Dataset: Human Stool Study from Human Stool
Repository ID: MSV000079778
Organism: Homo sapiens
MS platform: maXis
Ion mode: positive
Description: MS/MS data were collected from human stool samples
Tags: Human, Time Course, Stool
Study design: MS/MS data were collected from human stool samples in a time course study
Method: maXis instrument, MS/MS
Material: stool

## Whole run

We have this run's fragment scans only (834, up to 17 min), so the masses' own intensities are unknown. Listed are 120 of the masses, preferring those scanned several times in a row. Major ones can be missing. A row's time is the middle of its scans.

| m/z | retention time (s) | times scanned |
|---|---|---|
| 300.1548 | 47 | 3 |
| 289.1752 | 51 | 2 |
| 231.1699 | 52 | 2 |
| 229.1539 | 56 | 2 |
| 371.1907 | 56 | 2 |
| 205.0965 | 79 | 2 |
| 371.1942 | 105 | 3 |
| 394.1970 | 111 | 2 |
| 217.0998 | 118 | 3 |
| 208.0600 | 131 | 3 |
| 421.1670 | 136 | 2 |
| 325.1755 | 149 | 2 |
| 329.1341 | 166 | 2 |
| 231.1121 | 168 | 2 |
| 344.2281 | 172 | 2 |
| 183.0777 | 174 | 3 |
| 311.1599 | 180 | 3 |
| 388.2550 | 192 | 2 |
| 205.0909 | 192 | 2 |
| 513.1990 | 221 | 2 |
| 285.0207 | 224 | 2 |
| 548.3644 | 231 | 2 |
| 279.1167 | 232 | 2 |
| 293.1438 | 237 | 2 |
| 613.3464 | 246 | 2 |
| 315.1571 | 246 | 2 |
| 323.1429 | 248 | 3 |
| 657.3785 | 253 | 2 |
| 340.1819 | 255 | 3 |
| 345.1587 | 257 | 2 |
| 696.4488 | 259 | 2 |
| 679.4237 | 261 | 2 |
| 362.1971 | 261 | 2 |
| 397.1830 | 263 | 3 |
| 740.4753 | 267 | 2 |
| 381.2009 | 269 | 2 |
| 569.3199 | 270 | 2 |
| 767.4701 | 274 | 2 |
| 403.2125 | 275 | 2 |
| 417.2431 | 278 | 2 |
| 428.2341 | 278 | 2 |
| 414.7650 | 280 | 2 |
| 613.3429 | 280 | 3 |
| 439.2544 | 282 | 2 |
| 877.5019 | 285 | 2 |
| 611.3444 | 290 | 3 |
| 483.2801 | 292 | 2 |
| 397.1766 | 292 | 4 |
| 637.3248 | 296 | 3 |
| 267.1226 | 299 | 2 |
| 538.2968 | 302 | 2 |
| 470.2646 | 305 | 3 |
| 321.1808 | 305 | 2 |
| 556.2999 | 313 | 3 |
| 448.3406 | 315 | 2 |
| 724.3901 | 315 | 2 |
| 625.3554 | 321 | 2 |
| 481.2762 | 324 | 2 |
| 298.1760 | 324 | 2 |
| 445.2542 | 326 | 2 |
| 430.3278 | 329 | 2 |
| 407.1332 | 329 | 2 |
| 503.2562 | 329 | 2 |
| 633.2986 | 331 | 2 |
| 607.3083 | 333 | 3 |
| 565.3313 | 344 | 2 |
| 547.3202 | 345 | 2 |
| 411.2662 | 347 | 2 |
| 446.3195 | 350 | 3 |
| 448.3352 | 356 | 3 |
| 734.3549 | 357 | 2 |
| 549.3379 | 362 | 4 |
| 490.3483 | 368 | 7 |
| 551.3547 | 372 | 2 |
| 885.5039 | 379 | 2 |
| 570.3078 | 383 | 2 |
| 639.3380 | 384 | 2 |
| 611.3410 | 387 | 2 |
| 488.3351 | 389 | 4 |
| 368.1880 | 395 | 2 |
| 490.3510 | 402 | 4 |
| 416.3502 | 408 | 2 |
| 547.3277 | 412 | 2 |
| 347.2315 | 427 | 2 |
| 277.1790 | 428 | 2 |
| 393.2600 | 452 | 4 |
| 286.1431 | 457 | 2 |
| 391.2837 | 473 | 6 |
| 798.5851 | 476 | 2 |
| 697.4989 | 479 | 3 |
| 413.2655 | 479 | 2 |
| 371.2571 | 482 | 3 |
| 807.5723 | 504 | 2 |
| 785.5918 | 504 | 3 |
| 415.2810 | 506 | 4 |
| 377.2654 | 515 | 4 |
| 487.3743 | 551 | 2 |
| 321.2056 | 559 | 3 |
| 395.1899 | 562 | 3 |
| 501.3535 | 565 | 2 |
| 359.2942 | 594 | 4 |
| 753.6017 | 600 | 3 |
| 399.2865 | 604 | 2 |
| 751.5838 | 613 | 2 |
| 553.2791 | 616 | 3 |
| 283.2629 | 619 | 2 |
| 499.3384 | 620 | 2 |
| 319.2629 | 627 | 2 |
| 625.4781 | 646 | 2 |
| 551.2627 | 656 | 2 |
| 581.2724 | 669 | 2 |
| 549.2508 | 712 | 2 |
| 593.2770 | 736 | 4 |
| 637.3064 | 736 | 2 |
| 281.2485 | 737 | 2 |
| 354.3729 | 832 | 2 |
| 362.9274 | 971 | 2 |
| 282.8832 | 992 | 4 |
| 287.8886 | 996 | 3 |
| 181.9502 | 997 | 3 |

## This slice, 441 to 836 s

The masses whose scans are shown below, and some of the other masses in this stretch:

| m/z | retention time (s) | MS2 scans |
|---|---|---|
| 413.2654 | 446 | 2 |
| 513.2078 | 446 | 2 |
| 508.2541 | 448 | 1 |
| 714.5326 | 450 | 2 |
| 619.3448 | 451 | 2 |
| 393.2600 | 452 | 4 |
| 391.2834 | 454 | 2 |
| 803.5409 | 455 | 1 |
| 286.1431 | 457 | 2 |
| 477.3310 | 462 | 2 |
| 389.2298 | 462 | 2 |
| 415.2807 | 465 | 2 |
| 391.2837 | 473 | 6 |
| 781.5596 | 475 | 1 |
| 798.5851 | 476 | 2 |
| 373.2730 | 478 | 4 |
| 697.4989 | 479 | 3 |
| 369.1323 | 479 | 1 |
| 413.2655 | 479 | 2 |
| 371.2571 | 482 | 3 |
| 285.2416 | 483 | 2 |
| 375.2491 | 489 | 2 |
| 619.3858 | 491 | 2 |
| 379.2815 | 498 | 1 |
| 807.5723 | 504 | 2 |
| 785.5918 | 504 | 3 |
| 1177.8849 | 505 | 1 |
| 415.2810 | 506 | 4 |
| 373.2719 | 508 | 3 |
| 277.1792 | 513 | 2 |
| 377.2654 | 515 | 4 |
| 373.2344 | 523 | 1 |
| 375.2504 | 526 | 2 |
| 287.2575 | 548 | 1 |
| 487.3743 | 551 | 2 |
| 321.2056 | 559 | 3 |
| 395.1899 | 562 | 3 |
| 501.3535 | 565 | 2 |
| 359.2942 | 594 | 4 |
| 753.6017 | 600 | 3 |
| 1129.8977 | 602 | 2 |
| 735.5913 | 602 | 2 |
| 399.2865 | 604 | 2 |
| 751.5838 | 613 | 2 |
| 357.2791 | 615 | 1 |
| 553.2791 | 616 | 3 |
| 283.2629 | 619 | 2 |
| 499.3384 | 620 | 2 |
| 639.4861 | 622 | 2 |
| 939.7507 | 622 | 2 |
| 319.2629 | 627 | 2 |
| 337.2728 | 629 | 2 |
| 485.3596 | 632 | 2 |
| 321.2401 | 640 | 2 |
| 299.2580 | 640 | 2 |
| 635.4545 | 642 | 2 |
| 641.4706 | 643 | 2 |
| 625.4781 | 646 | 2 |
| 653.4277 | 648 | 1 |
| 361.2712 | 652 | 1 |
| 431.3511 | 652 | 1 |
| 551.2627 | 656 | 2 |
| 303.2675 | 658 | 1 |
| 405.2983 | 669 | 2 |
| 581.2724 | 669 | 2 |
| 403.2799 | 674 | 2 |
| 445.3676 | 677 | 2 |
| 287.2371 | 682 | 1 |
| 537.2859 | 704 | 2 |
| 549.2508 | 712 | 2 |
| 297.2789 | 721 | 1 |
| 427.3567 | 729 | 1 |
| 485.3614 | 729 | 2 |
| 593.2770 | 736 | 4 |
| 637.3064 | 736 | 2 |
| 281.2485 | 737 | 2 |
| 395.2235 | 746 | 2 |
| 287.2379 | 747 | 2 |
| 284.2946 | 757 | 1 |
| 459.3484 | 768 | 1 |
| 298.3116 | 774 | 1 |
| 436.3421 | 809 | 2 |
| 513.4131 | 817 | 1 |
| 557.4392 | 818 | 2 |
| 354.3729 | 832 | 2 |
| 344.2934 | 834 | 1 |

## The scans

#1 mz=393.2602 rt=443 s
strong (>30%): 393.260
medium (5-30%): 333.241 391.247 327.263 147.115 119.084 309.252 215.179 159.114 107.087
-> Best ion formula, uncertain: C23H37O5+. This scan alone may not settle the call.

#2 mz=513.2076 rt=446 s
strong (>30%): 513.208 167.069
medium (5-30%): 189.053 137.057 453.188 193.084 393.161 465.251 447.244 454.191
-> Mass differences fit C2H4O2 to 453.188. Assigned ions: 193.084 C9H14NaO3+, 189.053 C11H9O3+, 167.069 C9H11O3+, 137.057 C6H10NaO2+. Best ion formula, uncertain: C26H34NaO9+.

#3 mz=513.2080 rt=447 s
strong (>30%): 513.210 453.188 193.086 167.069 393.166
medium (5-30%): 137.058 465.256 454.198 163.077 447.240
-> Mass differences fit C2H4O2 to 453.188. Fragment formulas: 193.086 C11H13O3+, 167.069 C9H11O3+. Best ion formula, uncertain: C26H34NaO9+.
Chance of each structure for C26H34O9 [M+Na]+:
  CC(=O)OCC1=CC2C3C(C)(C)C3(OC(C)=O)C(OC(C)=O)C(C)C2(O)C2C=C(C)C(=O)C2(O)C1: 0.10
  adenanthin, C=C1C(=O)C23CC1CC(OC(C)=O)C2C1(C)C(OC(C)=O)CC(O)C(C)(C)C1C(=O)C3OC(C)=O: 0.09
  Acetylexidonin, C=C1C(=O)C23CC1CC(OC(C)=O)C2C1(COC3=O)C(OC(C)=O)CCC(C)(C)C1COC(C)=O: 0.08
  other: 0.73

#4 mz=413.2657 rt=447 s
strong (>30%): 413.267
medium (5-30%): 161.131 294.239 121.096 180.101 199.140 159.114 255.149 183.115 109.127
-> Best ion formula, uncertain: C24H38NaO4+.

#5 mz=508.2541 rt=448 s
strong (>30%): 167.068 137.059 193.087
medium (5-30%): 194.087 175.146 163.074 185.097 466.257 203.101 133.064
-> Fragment formulas: 185.097 C13H13O+, 137.059 C8H9O2+, 133.064 C9H9O+. Best ion formula, uncertain: C26H38NO9+.

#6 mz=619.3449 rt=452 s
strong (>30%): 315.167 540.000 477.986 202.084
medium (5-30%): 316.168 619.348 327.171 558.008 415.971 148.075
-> Assigned ions: 202.084 C10H13NNaO2+, 148.075 C9H10NO+. [M+Na]+ of C33H48N4O6; best candidate, uncertain: Stercobilinogen, CCC1C(=O)NC(Cc2[nH]c(Cc3[nH]c(CC4NC(=O)C(C)C4CC)c(C)c3CCC(=O)O)c(CCC(=O)O)c2C)C1C.
Chance of each structure for C33H48N4O6 [M+Na]+:
  Stercobilinogen, CCC1C(=O)NC(Cc2[nH]c(Cc3[nH]c(CC4NC(=O)C(C)C4CC)c(C)c3CCC(=O)O)c(CCC(=O)O)c2C)C1C: 0.64
  other: 0.36

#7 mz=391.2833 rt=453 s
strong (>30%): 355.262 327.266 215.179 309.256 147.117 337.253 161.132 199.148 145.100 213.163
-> Assigned product ions: 355.262 C24H35O2+, 327.266 C23H35O+, 215.179 C16H23+. Putatively 12-Ketolithocholic acid (C24H38O4, [M+H]+): CC(CCC(=O)O)C1CCC2C3CCC4CC(O)CCC4(C)C3CC(=O)C12C. Belongs to Steroids and steroid derivatives.

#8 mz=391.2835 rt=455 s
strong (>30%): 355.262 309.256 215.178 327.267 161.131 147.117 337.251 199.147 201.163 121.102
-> Neutral losses: H4O2 (two waters) to 355.262. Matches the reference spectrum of 12-Ketolithocholic acid. Formula C24H38O4, ion [M+H]+, structure CC(CCC(=O)O)C1CCC2C3CCC4CC(O)CCC4(C)C3CC(=O)C12C. Belongs to Steroids and steroid derivatives.

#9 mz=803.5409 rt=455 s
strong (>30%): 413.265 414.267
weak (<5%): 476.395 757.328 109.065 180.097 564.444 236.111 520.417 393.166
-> Appears at about the same time as scan 7, and together they fit one molecule, C24H38O4, as [M+H]+ there and [2M+Na]+ here. The ion is then C48H76NaO8+.

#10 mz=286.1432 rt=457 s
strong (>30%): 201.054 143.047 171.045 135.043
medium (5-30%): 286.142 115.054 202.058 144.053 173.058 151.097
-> Composition C17H20NO3+; not identified further. Likely class: Benzodioxoles. This scan alone may not settle the call.

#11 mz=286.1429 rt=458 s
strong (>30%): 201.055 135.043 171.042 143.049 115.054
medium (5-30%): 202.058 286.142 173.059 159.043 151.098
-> Assigned ions: 201.055 C12H9O3+, 135.043 C8H7O2+. Composition C17H20NO3+; not identified further.

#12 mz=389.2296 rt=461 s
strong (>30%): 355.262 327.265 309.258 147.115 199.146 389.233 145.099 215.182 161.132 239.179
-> By mass alone: 161.132 C12H17+.

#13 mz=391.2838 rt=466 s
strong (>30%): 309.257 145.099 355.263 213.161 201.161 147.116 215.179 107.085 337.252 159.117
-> Neutral losses: H4O2 (two waters) to 355.263. 12-Ketolithocholic acid, C24H38O4, [M+H]+, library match (level 2). SMILES CC(CCC(=O)O)C1CCC2C3CCC4CC(O)CCC4(C)C3CC(=O)C12C. (Lipids and lipid-like molecules / Steroids and steroid derivatives)

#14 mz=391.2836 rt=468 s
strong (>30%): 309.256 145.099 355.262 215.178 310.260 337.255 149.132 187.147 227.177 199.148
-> Assigned product ions: 355.262 C24H35O2+, 309.256 C23H33+. C24H38O4, seen as [M+H]+. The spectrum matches 12-Ketolithocholic acid, CC(CCC(=O)O)C1CCC2C3CCC4CC(O)CCC4(C)C3CC(=O)C12C (MSI level 2). (Lipids and lipid-like molecules / Steroids and steroid derivatives)

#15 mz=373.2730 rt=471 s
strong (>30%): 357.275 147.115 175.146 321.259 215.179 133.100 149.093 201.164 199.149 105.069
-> Fragment formulas: 215.179 C16H23+, 175.146 C13H19+, 147.115 C11H15+, 133.100 C10H13+. Level 3: related to the [M+H-H2O]+ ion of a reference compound, CC(CCC(=O)O)C1CCC2C3CCC4C(O)C(O)CCC4(C)C3CCC12C, with -H2 (-2.0157 Da). Ion formula C24H37O3+. The link is tentative.

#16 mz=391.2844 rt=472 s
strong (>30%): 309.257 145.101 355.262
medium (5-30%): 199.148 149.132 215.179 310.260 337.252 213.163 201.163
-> Neutral losses: H4O2 (two waters) to 355.262. [M+H]+ of 12-Ketolithocholic acid (C24H38O4); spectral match. CC(CCC(=O)O)C1CCC2C3CCC4CC(O)CCC4(C)C3CC(=O)C12C

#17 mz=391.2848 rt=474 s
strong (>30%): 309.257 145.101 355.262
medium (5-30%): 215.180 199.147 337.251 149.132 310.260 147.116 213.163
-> Peaks explained: 309.257 C23H33+, 145.101 C11H13+. [M+H]+ of 12-Ketolithocholic acid (C24H38O4); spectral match. CC(CCC(=O)O)C1CCC2C3CCC4CC(O)CCC4(C)C3CC(=O)C12C Regioisomers cannot be ruled out by MS2.

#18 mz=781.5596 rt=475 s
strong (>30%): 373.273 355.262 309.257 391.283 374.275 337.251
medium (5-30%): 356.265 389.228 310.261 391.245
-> Elutes with scan 13, and the two masses fit one molecule, C24H38O4, as [M+H]+ there and [2M+H]+ here. So this ion is probably C48H77O8+.

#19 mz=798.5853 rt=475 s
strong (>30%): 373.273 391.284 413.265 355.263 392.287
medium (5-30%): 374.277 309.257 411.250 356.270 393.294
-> Comes out with scan 13, and together they fit one molecule, C24H38O4, as [M+H]+ there and [2M+NH4]+ here. [2M+NH4]+ of C24H38O4; a weak lead is 12-Ketolithocholic acid, CC(CCC(=O)O)C1CCC2C3CCC4CC(O)CCC4(C)C3CC(=O)C12C or something close to it. Another ion of the same compound would help confirm this.

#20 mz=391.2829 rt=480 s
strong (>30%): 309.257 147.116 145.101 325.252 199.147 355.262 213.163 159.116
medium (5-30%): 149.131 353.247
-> Assigned ions: 309.257 C23H33+, 199.147 C15H19+, 147.116 C11H15+, 145.101 C11H13+. [M+H]+ of C24H38O4. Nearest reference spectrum 12-Ketolithocholic acid, CC(CCC(=O)O)C1CCC2C3CCC4CC(O)CCC4(C)C3CC(=O)C12C; the fit is partial, so an isomer is as likely.

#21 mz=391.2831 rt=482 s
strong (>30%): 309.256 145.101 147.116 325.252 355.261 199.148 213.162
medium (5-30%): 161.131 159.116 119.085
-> Fragments: 355.261 C24H35O2+, 309.256 C23H33+, 147.116 C11H15+, 145.101 C11H13+. Formula C24H38O4, ion [M+H]+. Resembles 12-Ketolithocholic acid (CC(CCC(=O)O)C1CCC2C3CCC4CC(O)CCC4(C)C3CC(=O)C12C) but not peak for peak; possibly an isomer.

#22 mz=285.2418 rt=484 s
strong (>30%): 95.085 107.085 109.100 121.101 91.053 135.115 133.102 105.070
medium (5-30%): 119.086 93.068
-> Assigned ions: 107.085 C8H11+, 95.085 C7H11+. Composition C17H33O3+; not identified further.

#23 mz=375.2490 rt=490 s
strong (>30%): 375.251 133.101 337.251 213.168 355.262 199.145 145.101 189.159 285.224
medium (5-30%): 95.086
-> Fragments: 145.101 C11H13+, 133.101 C10H13+, 95.086 C7H11+. Best ion formula, uncertain: C21H36NaO4+. Much of the strong signal is not assigned to this ion.

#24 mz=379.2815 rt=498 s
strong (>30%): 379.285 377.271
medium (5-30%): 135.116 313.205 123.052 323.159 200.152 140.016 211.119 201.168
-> By mass alone: 135.116 C10H15+.

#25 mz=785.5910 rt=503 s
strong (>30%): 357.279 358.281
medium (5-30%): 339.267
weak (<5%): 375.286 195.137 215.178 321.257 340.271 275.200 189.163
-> Assigned product ions: 375.286 C24H39O3+, 357.279 C24H37O2+, 339.267 C24H35O+, 195.137 C12H19O2+. Composition C48H81O8+; not identified further. Likely class: Steroids and steroid derivatives.

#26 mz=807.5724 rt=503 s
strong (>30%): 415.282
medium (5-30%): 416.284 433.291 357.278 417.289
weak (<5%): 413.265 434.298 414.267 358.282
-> Composition C48H80NaO8+; not identified further. Likely class: Steroids and steroid derivatives.

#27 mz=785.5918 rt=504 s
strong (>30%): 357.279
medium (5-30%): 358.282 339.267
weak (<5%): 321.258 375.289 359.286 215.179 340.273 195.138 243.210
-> Fragment formulas: 357.279 C24H37O2+, 339.267 C24H35O+, 321.258 C24H33+. Composition C48H81O8+; not identified further.

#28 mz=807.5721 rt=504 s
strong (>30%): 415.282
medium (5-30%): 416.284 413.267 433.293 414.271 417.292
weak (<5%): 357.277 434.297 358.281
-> Composition C48H80NaO8+; not identified further. Likely class: Steroids and steroid derivatives.

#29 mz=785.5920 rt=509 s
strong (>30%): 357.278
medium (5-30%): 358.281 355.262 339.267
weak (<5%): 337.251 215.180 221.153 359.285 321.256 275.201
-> Assigned ions: 357.278 C24H37O2+, 355.262 C24H35O2+. Composition C48H81O8+; not identified further. Likely class: Steroids and steroid derivatives.

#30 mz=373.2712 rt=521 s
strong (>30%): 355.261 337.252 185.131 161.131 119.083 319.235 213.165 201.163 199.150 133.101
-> Assigned ions: 355.261 C24H35O2+, 337.252 C24H33O+, 185.131 C14H17+, 161.131 C12H17+. Best ion formula, uncertain: C24H37O3+. Likely class: Steroids and steroid derivatives.

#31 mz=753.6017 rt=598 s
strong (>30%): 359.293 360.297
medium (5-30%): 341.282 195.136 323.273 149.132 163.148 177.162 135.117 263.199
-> Assigned product ions: 359.293 C24H39O2+, 341.282 C24H37O+, 195.136 C12H19O2+. Composition C48H81O6+; not identified further. Likely class: Steroids and steroid derivatives.

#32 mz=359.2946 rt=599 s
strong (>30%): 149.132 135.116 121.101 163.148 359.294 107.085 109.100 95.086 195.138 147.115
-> Peaks explained: 149.132 C11H17+, 135.116 C10H15+. Composition C24H39O2+; not identified further. Likely class: Steroids and steroid derivatives. Possibly formed in the source.

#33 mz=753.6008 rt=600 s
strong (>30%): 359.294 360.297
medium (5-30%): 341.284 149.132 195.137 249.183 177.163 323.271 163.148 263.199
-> Composition C48H81O6+; not identified further. Likely class: Steroids and steroid derivatives.

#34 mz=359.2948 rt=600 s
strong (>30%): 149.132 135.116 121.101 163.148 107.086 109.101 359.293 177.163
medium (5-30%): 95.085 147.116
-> Fragments: 149.132 C11H17+, 135.116 C10H15+. Composition C24H39O2+; not identified further. Likely class: Steroids and steroid derivatives.

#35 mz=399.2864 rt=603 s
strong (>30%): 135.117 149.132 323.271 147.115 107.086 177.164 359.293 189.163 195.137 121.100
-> Assigned ions: 149.132 C11H17+, 147.115 C11H15+, 135.117 C10H15+. Lithocholic acid, C24H40O3, [M+Na]+, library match (level 2). SMILES CC(CCC(=O)O)C1CCC2C3CCC4CC(O)CCC4(C)C3CCC12C Stereochemistry is not determined.

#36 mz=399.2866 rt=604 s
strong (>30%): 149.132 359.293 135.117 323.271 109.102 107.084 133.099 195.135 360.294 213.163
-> Assigned product ions: 359.293 C24H39O2+, 149.132 C11H17+, 135.117 C10H15+, 109.102 C8H13+. Neutral formula C24H40O3 ([M+Na]+); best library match Lithocholic acid, SMILES CC(CCC(=O)O)C1CCC2C3CCC4CC(O)CCC4(C)C3CCC12C. A positional isomer or stereoisomer could give the same spectrum.

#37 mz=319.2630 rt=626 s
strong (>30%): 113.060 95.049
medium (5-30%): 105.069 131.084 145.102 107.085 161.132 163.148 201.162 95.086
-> Fragment formulas: 113.060 C6H9O2+, 105.069 C8H9+, 95.049 C6H7O+. Composition C21H35O2+; not identified further.

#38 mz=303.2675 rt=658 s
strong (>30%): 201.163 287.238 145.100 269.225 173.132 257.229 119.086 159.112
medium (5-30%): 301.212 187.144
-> Assigned product ions: 201.163 C15H21+, 145.100 C11H13+. Best ion formula, uncertain: C21H35O+.

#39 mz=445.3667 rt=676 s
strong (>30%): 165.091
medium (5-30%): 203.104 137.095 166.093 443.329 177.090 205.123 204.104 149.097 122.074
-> Fragments: 177.090 C11H13O2+, 165.091 C10H13O2+, 137.095 C9H13O+. Composition C29H49O3+; not identified further. Likely class: Prenol lipids.

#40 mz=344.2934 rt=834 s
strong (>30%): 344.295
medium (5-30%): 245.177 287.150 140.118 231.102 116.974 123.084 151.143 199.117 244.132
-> Best ion formula, uncertain: C23H38NO+. Much of the strong signal is not assigned to this ion.

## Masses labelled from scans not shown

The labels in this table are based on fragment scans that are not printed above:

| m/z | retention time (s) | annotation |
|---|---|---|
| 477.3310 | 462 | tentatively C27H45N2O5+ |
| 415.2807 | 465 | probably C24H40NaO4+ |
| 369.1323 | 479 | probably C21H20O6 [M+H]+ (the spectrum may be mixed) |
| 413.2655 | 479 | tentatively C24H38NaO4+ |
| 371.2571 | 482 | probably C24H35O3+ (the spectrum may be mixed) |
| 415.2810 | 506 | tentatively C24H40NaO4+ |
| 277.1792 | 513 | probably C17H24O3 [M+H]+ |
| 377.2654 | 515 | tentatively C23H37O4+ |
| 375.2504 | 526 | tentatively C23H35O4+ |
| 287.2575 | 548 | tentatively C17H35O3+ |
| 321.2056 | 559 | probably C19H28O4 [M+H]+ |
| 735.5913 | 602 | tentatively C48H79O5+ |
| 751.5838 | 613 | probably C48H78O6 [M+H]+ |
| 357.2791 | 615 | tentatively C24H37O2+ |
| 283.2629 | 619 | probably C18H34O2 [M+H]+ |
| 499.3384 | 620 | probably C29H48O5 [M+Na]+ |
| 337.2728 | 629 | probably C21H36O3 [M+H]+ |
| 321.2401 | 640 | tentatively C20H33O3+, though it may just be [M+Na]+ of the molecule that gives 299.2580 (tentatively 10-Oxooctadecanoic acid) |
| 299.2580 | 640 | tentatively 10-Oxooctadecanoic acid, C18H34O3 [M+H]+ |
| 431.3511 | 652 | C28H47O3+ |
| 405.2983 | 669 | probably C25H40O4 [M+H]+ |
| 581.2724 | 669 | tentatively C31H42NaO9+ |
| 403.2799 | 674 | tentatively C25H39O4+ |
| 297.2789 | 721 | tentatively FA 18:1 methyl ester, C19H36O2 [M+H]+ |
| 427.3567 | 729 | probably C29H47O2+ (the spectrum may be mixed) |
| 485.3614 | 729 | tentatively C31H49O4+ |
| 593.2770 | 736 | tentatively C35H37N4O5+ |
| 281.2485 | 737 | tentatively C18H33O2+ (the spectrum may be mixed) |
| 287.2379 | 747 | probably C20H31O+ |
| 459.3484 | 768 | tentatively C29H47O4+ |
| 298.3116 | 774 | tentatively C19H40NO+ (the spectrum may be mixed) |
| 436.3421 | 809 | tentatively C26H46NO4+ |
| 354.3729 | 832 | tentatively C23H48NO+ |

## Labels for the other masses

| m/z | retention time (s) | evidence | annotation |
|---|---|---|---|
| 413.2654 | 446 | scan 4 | tentatively C24H38NaO4+ |
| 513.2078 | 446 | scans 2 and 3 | tentatively C26H34NaO9+ |
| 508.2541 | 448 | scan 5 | tentatively C26H38NO9+ |
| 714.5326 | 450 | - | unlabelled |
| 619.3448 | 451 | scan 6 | tentatively Stercobilinogen, C33H48N4O6 [M+Na]+ |
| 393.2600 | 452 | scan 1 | tentatively C23H37O5+ |
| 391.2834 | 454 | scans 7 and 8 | putatively 12-Ketolithocholic acid, C24H38O4 [M+H]+ |
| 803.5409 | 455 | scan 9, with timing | probably [2M+Na]+ of the molecule that gives 391.2834 (putatively 12-Ketolithocholic acid) |
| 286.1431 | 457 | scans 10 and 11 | probably C17H20NO3+ |
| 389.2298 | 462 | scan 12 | unlabelled |
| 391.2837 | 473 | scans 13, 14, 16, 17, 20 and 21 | putatively 12-Ketolithocholic acid, C24H38O4 [M+H]+ |
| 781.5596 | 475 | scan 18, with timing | probably [2M+H]+ of the molecule that gives 391.2837 (putatively 12-Ketolithocholic acid) |
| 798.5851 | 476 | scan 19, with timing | probably [2M+NH4]+ of the molecule that gives 391.2837 (putatively 12-Ketolithocholic acid) |
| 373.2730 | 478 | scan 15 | C24H37O3+ |
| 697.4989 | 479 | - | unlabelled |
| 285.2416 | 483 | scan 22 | C17H33O3+ |
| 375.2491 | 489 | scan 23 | tentatively C21H36NaO4+ (the spectrum may be mixed) |
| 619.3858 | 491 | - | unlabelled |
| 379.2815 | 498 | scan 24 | unlabelled |
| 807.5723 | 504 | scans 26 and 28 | C48H80NaO8+ |
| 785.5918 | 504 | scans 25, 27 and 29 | C48H81O8+ |
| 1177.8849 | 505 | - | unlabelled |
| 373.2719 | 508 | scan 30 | tentatively C24H37O3+ |
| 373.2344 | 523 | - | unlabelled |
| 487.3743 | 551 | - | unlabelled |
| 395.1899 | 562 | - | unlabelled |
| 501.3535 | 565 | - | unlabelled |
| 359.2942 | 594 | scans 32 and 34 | C24H39O2+ |
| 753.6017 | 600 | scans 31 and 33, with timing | probably [2M+H]+ of the molecule that gives 399.2865 (putatively Lithocholic acid) |
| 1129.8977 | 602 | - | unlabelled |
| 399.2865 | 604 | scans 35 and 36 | putatively Lithocholic acid, C24H40O3 [M+Na]+ |
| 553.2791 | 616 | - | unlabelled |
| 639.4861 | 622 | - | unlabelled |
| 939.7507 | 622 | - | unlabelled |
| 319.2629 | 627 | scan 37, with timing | probably [M+H-H2O]+ of the molecule that gives 337.2728 (C21H36O3) |
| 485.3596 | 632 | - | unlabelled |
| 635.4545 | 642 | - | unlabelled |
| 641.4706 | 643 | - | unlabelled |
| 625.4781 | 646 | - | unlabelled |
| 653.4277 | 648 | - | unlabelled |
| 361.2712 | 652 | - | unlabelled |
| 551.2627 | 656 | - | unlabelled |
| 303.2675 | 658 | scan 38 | tentatively C21H35O+ |
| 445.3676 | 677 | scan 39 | C29H49O3+ |
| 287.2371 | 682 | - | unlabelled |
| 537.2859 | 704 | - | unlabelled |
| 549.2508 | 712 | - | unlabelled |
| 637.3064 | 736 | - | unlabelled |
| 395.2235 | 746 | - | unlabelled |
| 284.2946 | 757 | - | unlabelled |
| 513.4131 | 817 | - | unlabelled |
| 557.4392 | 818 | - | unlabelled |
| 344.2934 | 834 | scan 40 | tentatively C23H38NO+ (the spectrum may be mixed) |

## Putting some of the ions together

- At 454 s, 2 masses probably come from one molecule, putatively 12-Ketolithocholic acid (C24H38O4): 391.2834 [M+H]+ and 803.5409 [2M+Na]+.
- At 473 s, 3 masses probably come from one molecule, putatively 12-Ketolithocholic acid (C24H38O4): 391.2837 [M+H]+, 781.5596 [2M+H]+ and 798.5851 [2M+NH4]+.
- At 604 s, 2 masses probably come from one molecule, putatively Lithocholic acid (C24H40O3): 399.2865 [M+Na]+ and 753.6017 [2M+H]+.
- At 629 s, 2 masses probably come from one molecule, C21H36O3: 337.2728 [M+H]+ and 319.2629 [M+H-H2O]+.